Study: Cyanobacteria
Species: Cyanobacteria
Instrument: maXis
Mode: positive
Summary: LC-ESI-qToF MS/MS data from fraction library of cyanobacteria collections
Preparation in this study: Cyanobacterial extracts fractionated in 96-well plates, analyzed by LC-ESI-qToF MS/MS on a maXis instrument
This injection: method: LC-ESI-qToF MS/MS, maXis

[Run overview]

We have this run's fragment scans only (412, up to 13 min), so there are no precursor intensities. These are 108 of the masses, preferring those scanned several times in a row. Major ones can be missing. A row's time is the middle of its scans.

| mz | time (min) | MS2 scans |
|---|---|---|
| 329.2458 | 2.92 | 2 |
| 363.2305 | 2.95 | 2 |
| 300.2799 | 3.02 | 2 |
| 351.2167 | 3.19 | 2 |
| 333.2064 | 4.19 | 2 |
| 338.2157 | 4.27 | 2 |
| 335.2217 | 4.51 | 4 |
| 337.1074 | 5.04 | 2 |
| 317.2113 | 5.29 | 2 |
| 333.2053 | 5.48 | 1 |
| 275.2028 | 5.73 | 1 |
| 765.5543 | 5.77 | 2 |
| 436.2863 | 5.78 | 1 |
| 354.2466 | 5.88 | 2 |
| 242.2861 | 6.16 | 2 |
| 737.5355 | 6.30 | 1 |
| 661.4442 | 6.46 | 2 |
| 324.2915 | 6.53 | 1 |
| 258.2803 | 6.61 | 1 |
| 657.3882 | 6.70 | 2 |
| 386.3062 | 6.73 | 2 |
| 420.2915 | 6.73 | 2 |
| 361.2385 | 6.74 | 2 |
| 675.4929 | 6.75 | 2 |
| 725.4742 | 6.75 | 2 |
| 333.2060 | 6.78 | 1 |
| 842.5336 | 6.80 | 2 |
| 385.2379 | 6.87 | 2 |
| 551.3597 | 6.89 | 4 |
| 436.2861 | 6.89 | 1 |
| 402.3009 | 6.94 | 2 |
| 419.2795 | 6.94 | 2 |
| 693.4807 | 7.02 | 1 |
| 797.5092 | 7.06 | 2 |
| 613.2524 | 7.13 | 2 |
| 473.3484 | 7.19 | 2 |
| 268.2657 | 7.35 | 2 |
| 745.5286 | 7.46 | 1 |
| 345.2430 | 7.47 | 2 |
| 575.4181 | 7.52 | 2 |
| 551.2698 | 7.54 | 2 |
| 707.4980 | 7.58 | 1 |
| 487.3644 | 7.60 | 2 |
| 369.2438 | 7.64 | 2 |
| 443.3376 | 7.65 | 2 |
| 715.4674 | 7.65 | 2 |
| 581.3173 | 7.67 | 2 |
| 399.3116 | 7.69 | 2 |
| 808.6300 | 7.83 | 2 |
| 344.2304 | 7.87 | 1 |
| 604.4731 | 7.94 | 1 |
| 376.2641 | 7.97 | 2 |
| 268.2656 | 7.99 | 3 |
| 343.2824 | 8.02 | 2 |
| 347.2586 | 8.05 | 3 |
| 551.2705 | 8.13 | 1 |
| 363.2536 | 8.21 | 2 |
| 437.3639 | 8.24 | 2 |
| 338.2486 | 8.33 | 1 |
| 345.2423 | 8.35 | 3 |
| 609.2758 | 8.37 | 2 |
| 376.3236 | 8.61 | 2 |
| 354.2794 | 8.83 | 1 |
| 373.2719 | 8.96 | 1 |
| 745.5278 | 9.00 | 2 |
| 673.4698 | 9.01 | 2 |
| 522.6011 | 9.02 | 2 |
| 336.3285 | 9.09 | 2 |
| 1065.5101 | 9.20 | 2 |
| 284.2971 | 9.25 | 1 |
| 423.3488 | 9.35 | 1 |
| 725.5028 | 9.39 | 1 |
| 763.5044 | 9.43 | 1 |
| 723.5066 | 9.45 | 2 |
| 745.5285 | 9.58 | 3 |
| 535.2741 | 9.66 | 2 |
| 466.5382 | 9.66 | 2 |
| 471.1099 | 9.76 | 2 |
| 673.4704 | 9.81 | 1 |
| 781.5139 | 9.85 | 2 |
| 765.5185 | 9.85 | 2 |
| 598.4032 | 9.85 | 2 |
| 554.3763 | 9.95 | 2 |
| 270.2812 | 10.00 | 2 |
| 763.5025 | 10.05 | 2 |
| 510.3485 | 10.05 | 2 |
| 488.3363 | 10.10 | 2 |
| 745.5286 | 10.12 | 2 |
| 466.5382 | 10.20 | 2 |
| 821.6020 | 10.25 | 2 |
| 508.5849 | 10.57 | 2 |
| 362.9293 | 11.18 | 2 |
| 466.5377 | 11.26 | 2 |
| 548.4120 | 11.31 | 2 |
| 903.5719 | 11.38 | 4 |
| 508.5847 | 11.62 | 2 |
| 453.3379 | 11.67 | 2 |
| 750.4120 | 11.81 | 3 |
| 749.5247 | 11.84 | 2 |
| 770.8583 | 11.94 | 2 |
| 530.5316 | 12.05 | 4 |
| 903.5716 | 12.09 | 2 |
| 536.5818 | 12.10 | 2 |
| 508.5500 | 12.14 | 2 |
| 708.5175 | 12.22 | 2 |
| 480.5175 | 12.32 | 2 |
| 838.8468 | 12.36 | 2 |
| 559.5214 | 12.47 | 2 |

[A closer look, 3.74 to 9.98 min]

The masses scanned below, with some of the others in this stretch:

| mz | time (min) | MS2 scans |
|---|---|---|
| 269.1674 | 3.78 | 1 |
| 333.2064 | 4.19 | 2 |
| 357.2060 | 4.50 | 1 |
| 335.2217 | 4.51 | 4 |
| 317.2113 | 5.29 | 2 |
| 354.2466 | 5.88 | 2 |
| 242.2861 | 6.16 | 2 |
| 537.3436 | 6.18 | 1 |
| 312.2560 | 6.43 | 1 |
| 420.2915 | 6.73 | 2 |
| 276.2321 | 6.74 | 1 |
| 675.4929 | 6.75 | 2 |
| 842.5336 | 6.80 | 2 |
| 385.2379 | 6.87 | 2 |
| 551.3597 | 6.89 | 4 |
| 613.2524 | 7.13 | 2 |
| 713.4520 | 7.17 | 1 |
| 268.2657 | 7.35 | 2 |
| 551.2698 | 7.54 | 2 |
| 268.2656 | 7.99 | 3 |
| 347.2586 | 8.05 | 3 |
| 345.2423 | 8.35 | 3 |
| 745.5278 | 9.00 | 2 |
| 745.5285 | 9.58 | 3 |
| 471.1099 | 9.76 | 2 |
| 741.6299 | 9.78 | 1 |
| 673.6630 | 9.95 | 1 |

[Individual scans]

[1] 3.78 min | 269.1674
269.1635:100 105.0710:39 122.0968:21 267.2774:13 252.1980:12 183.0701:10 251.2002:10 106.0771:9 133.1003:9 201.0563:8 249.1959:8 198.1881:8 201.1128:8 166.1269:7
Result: Best ion formula, uncertain: C17H21N2O+. A better scan would help confirm this.

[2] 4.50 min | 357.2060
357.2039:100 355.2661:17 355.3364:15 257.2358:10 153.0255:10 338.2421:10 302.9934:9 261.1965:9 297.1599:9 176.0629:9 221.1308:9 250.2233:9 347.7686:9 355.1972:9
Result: Best ion formula, uncertain: C20H30NaO4+. Another ion of the same compound would help confirm this.

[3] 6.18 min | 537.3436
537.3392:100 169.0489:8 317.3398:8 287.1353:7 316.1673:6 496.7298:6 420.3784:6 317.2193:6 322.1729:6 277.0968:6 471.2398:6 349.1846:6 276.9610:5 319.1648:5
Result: Best ion formula, uncertain: C28H50NaO8+. Another ion of the same compound would help confirm this.

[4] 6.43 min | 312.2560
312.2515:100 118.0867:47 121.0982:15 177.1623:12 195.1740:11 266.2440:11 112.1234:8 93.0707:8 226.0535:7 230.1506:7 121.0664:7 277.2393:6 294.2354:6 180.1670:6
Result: Best ion formula, uncertain: C18H34NO3+.
Assigned peaks: m/z 312.2515 C18H34NO3+ precursor; m/z 195.1740 C13H23O+ (loss of C5H11NO2); m/z 177.1623 C13H21+ (loss of C5H13NO3); m/z 121.0664 C8H9O+; m/z 118.0867 C5H12NO2+ (loss of C13H22O); m/z 93.0707 C7H9+

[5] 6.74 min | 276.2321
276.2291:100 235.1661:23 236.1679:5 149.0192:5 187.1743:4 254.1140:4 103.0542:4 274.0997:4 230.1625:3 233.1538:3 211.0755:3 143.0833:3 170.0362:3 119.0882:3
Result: Best ion formula, uncertain: C18H30NO+. A better scan would help confirm this.

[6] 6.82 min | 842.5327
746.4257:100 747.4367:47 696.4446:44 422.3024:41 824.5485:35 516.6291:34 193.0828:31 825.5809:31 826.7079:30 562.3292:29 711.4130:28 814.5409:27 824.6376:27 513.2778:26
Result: Best ion formula, uncertain: C43H73N5NaO10+. A better scan would help confirm this.
Possible structures for C43H73N5O10 [M+Na]+ (probability): CCC=C(C)C1OC(=O)C(C)N(C)C(=O)C(C(C)C)NC(=O)CN(C)C(=O)C(CC(C)C)N(C)C(=O)C(C(C)C)NC(=O)C(C(C)C)OC(=O)C(C)=CCC(O)C1C 0.23; Aurilide C, CCC=C(C)C1OC(=O)C(C)N(C)C(=O)C(C(C)C)N=C(O)CN(C)C(=O)C(C(C)CC)N(C)C(=O)C(C(C)C)N=C(O)C(C(C)C)OC(=O)C(C)=CCC(O)C1C 0.13; not listed 0.64

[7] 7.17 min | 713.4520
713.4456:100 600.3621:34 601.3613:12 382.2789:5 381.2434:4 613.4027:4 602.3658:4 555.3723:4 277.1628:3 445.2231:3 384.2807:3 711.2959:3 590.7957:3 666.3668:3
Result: Likely formula C37H62N4O8 ([M+Na]+, ion C37H62N4NaO8+). A better scan would help confirm this.
Assigned peaks: m/z 713.4456 C37H62N4NaO8+ precursor; m/z 384.2807 C18H39N3NaO4+

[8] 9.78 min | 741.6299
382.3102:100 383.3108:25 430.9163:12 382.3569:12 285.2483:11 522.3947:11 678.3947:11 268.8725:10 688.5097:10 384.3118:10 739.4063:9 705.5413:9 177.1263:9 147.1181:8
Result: [2M+Na]+ of C24H41NO; a weak lead is C16 0 N-Acyl 2-phenylethylamine, CCCCCCCCCCCCCCCC(=O)NCCc1ccccc1 or something close to it. Another ion of the same compound would help confirm this.
Assigned peaks: m/z 147.1181 C11H15+

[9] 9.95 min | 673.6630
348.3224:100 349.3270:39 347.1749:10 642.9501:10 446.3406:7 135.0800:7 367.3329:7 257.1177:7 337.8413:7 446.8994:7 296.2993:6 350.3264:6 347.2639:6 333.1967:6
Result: Best ion formula, uncertain: C42H86N2NaO2+. Another ion of the same compound would help confirm this.
Assigned peaks: m/z 135.0800 C9H11O+

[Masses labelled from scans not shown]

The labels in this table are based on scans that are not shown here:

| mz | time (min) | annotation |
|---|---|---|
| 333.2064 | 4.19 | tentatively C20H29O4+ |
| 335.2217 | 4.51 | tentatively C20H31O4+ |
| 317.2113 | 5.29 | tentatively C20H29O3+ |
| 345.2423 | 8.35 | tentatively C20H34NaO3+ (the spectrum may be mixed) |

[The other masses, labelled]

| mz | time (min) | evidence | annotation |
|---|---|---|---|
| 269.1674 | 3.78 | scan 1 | tentatively C17H21N2O+ |
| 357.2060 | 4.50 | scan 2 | tentatively C20H30NaO4+ |
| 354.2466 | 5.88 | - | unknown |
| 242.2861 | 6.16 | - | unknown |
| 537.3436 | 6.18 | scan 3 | tentatively C28H50NaO8+ |
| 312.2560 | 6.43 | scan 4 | tentatively C18H34NO3+ |
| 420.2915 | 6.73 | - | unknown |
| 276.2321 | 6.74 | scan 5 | tentatively C18H30NO+ |
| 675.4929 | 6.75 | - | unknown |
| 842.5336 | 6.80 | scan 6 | tentatively C43H73N5NaO10+ |
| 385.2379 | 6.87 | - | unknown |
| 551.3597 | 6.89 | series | likely a PEG-type polymer or detergent, in a series with steps of C2H4O |
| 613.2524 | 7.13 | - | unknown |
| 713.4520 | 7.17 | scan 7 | probably C37H62N4O8 [M+Na]+ |
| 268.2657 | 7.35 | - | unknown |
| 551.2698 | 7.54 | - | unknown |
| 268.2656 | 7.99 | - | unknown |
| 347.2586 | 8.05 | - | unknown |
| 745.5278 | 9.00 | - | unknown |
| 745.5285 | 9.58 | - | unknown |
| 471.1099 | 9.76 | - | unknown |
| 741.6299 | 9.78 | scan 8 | tentatively C16 0 N-Acyl 2-phenylethylamine or an isomer, C24H41NO [2M+Na]+ |
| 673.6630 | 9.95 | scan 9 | tentatively C42H86N2NaO2+ |